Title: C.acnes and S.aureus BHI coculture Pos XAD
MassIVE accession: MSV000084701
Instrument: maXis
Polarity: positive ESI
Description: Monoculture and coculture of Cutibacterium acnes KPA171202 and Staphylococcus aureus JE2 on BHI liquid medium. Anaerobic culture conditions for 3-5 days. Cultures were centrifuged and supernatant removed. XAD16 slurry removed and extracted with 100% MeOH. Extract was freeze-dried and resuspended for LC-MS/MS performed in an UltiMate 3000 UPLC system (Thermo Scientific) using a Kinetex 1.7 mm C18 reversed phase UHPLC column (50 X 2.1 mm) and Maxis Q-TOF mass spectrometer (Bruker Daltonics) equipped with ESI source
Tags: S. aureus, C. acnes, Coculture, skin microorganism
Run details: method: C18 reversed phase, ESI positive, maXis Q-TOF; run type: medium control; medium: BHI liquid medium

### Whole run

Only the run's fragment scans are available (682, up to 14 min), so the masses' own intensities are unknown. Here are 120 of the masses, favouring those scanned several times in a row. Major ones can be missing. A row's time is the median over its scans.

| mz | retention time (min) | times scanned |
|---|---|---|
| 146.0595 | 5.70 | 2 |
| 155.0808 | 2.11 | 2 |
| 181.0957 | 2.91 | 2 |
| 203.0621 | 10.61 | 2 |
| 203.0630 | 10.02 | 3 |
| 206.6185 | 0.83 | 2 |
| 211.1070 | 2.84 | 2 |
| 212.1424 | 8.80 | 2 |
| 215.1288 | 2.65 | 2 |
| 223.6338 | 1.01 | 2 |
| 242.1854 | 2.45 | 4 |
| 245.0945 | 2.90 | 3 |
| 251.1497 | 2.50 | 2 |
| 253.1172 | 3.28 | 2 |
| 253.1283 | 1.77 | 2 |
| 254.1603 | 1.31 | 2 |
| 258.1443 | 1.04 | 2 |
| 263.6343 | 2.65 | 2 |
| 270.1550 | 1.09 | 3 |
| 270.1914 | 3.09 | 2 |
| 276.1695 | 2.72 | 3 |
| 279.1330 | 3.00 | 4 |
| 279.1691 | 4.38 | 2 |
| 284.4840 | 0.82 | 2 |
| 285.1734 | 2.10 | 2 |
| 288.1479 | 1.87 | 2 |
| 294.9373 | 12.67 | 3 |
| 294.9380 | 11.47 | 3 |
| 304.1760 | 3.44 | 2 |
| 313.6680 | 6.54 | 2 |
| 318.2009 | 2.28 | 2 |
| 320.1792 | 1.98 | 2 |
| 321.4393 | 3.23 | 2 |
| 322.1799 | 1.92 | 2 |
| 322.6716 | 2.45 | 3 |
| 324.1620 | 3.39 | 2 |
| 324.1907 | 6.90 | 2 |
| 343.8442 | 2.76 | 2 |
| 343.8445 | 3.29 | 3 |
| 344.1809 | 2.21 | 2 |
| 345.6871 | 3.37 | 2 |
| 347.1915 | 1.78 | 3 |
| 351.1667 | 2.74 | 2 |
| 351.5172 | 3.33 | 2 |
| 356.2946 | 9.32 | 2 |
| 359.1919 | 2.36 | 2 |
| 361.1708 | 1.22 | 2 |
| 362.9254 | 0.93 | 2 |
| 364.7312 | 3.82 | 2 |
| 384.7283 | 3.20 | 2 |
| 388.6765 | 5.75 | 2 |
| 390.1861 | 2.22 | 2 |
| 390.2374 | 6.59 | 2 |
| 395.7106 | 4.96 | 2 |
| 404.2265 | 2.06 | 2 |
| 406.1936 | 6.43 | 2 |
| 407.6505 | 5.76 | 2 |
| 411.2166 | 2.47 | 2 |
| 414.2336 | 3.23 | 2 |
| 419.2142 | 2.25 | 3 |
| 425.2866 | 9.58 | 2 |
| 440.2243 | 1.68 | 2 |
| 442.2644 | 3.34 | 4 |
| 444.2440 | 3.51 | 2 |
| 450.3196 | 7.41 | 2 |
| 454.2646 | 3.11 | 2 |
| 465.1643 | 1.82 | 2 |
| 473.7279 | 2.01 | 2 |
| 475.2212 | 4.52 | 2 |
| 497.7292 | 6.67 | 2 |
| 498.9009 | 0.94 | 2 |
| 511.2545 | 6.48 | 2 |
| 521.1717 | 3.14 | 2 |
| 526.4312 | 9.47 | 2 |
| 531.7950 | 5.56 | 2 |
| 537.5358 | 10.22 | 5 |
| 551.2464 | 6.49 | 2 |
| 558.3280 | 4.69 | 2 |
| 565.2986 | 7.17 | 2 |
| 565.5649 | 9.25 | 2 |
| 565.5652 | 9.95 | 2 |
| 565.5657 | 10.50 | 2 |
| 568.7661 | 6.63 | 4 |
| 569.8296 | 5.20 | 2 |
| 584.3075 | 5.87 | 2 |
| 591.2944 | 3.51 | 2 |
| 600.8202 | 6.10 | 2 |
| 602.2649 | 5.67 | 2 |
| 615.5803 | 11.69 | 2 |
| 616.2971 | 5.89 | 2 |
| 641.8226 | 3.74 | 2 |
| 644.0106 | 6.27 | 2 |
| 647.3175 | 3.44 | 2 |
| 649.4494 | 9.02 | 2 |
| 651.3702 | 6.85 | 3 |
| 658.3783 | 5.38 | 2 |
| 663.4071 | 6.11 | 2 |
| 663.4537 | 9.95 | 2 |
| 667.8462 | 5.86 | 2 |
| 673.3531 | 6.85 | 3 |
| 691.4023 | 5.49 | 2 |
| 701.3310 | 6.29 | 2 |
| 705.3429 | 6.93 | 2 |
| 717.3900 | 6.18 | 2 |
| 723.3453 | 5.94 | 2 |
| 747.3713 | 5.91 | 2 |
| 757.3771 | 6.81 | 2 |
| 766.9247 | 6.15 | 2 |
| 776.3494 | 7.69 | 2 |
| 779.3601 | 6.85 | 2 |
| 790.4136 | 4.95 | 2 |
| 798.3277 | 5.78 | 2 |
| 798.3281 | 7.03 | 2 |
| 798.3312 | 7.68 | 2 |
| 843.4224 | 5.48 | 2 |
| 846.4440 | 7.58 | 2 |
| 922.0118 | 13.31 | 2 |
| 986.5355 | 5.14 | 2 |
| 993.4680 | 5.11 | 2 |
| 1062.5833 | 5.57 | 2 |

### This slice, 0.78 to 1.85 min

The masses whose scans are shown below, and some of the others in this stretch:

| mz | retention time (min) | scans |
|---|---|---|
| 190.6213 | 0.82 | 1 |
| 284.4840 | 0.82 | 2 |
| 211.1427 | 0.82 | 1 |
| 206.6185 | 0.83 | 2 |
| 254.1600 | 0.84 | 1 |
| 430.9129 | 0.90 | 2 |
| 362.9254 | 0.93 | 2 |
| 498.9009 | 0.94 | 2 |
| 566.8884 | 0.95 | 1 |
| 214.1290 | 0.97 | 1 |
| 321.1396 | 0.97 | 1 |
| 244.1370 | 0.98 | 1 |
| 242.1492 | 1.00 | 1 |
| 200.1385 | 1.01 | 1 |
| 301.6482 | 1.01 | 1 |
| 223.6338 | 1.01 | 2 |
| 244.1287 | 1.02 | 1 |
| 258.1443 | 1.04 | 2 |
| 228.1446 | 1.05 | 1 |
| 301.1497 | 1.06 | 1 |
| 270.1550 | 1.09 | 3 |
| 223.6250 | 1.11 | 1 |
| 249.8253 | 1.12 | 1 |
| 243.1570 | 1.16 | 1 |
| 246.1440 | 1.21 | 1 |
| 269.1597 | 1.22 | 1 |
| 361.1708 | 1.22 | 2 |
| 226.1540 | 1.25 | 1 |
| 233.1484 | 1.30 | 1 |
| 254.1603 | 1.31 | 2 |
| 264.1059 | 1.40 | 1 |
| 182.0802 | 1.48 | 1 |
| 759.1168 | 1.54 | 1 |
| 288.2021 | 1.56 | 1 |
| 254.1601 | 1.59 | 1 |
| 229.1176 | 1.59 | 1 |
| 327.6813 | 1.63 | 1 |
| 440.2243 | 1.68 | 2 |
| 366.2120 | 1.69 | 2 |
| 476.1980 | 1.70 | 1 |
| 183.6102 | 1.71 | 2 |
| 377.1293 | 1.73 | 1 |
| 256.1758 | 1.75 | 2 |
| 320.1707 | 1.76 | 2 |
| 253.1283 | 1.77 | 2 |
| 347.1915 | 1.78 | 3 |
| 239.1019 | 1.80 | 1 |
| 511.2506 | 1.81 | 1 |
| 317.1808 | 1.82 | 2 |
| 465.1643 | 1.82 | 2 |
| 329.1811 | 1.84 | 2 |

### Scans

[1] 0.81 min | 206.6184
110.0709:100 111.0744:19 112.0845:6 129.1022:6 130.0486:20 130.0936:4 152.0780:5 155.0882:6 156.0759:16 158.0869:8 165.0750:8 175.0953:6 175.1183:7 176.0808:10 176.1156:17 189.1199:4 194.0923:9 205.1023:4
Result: No formula scored well. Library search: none.

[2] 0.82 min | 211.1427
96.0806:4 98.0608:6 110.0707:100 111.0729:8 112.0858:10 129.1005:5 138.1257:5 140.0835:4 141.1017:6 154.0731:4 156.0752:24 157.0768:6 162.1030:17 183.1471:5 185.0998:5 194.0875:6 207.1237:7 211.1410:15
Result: Ion formula C11H19N2O2+; adduct and structure open. A better scan would help confirm this. Much of the strong signal is not assigned to this ion.

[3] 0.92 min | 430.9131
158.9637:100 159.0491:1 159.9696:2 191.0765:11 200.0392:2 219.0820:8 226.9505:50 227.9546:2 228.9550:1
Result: Reads as salt cluster ion.

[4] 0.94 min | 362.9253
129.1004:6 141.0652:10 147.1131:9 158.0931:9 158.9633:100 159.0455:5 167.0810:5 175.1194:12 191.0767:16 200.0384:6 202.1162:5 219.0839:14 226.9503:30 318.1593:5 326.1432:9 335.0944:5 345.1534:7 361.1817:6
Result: Reads as salt cluster ion. A better scan would help confirm this.

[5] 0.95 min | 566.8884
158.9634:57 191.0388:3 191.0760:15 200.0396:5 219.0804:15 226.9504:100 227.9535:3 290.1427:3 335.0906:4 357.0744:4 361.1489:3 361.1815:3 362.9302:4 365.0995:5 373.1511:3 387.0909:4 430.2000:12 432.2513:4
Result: Reads as salt cluster ion. A better scan would help confirm this.

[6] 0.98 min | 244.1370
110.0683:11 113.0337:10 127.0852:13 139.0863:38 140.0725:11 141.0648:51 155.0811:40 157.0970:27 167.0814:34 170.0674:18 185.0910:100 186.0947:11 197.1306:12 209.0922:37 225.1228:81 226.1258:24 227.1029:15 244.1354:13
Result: No formula scored well. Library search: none.

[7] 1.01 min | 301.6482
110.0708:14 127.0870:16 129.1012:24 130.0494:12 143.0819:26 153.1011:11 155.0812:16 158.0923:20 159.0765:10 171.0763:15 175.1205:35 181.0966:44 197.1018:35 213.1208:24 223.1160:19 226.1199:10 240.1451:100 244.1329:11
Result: No formula scored well. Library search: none.

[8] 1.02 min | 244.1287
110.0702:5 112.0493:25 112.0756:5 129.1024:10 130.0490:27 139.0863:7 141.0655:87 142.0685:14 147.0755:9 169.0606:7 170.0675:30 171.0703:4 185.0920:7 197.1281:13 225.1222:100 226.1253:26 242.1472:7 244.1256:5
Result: Ion formula probably C10H18N3O4+.

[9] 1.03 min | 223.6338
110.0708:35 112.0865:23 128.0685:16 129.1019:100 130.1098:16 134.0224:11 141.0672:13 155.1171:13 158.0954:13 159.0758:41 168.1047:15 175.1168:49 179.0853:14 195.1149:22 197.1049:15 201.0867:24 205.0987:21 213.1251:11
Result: No formula scored well. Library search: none.

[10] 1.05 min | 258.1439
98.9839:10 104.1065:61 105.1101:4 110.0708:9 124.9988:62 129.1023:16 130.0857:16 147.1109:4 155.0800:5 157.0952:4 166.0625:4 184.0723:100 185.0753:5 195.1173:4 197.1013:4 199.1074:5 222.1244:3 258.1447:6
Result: Low-mass fragments fit 130.0857 C6H12NO2+, 129.1023 C6H13N2O+, 104.1065 C5H14NO+. Often a marker: 104.1065 (choline); isomers are possible. No formula scored well. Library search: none.

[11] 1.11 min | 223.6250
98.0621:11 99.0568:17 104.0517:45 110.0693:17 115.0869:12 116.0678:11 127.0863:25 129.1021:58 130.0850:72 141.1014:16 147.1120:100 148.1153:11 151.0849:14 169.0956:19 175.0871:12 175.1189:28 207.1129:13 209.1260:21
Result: No formula scored well. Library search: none.

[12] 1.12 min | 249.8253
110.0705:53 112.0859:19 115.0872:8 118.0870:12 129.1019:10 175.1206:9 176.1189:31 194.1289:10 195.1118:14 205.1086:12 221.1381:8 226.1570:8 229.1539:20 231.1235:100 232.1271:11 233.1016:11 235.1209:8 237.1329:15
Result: No formula scored well. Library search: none.

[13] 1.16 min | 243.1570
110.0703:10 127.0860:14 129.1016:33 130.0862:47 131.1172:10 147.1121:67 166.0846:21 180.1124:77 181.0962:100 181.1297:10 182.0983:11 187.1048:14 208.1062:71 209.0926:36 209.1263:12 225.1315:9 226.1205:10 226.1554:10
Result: No formula scored well. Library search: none.

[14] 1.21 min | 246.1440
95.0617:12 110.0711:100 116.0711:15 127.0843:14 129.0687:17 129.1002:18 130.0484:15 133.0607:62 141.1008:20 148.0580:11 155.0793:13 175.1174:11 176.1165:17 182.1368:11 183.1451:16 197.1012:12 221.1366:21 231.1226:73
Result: Mass differences fit C3H9NO2 to 155.0793. Low-mass fragments fit 130.0484 C5H8NO3+. No formula scored well. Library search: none.

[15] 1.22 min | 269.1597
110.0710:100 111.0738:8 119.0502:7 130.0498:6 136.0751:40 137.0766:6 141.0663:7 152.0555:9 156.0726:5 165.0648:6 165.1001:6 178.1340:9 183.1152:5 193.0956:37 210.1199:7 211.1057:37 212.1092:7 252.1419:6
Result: Ion C12H21N4O3+, likely [M+H]+ of C12H20N4O3; structure open. Class: Carboxylic acids and derivatives.
Candidates for C12H20N4O3 [M+H]+, with the chance of each: Histidinyl-Leucine, CC(C)CC(NC(=O)C(N)Cc1c[nH]cn1)C(=O)O: 0.21 | Histidinyl-Isoleucine, CCC(C)C(NC(=O)C(N)Cc1c[nH]cn1)C(=O)O: 0.09 | not listed: 0.70

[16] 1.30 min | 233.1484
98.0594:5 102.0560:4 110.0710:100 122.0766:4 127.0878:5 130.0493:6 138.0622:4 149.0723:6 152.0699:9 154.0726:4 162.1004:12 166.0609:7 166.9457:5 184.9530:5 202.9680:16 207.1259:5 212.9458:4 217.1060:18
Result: Low-mass fragments fit 130.0493 C5H8NO3+. Tentative formulas, best first: C10H21N2O4+ 0.11. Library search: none.

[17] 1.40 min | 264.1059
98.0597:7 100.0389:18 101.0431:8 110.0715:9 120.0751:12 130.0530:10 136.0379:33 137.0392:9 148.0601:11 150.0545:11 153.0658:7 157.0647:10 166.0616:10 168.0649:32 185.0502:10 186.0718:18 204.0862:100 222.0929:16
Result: Ion formula probably C10H18NO7+.

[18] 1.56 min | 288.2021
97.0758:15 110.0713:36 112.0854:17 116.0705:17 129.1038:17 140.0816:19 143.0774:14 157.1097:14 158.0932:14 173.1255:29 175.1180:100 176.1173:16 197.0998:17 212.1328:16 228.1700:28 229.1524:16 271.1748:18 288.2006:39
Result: Mass differences fit NH3 to 271.1748. Ion C12H26N5O3+, likely [M+H]+ of C12H25N5O3; structure open. Class: Carboxylic acids and derivatives. A better scan would help confirm this.

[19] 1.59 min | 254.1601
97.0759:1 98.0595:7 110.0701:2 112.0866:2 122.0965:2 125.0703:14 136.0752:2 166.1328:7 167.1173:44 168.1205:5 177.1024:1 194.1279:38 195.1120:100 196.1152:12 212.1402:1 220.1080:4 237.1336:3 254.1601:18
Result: Tentatively Verpacamide A, NC(N)=NCCCC1NC(=O)C2CCCN2C1=O or a related isomer (C11H19N5O2, [M+H]+). Class: Carboxylic acids and derivatives.

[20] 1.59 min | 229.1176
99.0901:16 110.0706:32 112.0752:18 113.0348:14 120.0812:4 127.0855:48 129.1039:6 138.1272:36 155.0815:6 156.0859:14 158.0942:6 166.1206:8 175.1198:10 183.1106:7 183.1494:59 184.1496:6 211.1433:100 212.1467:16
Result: Ion formula probably C10H17N2O4+. This ion alone may not settle the call. Much of the strong signal is not assigned to this ion.

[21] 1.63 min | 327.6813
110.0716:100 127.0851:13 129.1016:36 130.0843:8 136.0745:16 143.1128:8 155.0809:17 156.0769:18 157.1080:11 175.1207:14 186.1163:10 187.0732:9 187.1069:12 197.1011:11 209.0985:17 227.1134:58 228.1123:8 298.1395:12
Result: No formula scored well. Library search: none.

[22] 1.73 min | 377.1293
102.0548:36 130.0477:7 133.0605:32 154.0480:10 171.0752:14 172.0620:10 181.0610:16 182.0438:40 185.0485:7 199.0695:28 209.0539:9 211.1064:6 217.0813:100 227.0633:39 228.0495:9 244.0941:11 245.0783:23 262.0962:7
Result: Tentatively Asp-Glu-Asn, NC(=O)CC(NC(=O)C(CCC(=O)O)NC(=O)C(N)CC(=O)O)C(=O)O or a related isomer (C13H20N4O9, [M+H]+).

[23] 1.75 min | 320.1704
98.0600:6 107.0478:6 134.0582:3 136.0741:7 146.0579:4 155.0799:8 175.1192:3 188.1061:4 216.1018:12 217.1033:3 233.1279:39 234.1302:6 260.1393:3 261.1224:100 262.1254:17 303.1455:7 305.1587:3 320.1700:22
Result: Tentatively N=C(N)NCCCC1NC(=O)C(Cc2ccc(O)cc2)NC1=O or a related isomer (C15H21N5O3, [M+H]+).

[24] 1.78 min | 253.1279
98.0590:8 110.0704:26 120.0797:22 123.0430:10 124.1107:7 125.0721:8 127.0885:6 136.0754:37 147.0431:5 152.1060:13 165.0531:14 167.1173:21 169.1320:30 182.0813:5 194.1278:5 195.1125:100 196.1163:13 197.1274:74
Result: Tentatively Pro-His, O=C(O)C(Cc1cnc[nH]1)NC(=O)C1CCCN1 or a related isomer (C11H16N4O3, [M+H]+). Class: Carboxylic acids and derivatives.
Candidates for C11H16N4O3 [M+H]+, with the chance of each: Pro-His, O=C(O)C(Cc1cnc[nH]1)NC(=O)C1CCCN1: 0.39 | Histidylproline, NC(Cc1c[nH]cn1)C(=O)N1CCCC1C(=O)O: 0.06 | not listed: 0.55

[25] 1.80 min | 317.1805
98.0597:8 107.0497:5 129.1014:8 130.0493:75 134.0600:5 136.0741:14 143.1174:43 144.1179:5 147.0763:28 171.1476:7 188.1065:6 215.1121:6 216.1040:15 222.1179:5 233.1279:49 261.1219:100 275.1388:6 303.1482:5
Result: Ion C13H25N4O5+, likely [M+H]+ of C13H24N4O5; structure open.

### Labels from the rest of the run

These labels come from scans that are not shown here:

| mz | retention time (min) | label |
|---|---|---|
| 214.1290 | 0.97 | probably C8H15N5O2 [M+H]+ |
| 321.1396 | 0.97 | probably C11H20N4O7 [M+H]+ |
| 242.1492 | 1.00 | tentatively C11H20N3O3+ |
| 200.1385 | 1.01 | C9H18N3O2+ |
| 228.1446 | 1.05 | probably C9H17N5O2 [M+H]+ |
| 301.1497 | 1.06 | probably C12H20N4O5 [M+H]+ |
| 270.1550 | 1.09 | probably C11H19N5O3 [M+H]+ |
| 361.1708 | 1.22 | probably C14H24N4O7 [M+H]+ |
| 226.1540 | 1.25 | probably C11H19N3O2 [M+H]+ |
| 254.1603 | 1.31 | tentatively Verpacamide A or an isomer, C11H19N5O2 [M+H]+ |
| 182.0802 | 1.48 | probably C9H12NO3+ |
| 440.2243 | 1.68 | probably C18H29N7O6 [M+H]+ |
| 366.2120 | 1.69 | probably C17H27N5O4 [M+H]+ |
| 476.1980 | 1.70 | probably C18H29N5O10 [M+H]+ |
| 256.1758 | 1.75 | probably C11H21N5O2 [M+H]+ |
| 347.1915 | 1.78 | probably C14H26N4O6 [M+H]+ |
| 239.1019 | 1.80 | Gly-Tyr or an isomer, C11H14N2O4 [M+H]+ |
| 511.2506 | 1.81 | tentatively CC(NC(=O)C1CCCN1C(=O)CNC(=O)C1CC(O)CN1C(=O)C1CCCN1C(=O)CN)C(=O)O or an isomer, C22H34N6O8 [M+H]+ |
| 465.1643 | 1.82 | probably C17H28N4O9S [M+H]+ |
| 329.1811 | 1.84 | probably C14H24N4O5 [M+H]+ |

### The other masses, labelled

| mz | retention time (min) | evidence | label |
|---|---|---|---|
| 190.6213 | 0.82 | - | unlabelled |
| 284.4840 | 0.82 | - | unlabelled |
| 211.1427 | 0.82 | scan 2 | probably C11H19N2O2+ (the spectrum may be mixed) |
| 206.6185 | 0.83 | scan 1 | unlabelled |
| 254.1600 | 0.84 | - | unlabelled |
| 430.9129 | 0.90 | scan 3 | probably a salt cluster ion |
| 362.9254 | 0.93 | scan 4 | probably a salt cluster ion |
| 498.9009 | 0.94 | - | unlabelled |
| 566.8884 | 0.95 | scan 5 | probably a salt cluster ion |
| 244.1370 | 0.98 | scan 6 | unlabelled |
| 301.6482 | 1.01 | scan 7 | unlabelled |
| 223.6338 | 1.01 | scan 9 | unlabelled |
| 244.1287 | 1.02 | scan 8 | tentatively C10H18N3O4+ |
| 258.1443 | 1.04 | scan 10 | unlabelled |
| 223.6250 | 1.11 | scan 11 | unlabelled |
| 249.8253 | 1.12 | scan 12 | unlabelled |
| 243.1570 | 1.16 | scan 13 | unlabelled |
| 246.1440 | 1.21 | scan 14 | unlabelled |
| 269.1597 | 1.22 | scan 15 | probably C12H20N4O3 [M+H]+ |
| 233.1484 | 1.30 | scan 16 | unlabelled |
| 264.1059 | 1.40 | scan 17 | tentatively C10H18NO7+ |
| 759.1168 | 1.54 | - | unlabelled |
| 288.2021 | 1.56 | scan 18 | probably C12H25N5O3 [M+H]+ |
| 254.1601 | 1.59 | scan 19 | tentatively Verpacamide A or an isomer, C11H19N5O2 [M+H]+ |
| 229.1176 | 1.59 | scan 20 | tentatively C10H17N2O4+ (the spectrum may be mixed) |
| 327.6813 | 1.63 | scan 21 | unlabelled |
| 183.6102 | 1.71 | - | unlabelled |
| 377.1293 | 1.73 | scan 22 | tentatively Asp-Glu-Asn or an isomer, C13H20N4O9 [M+H]+ |
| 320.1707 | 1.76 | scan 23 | tentatively N=C(N)NCCCC1NC(=O)C(Cc2ccc(O)cc2)NC1=O or an isomer, C15H21N5O3 [M+H]+ |
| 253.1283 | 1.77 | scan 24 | tentatively Pro-His or an isomer, C11H16N4O3 [M+H]+ |
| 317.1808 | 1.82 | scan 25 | probably C13H24N4O5 [M+H]+ |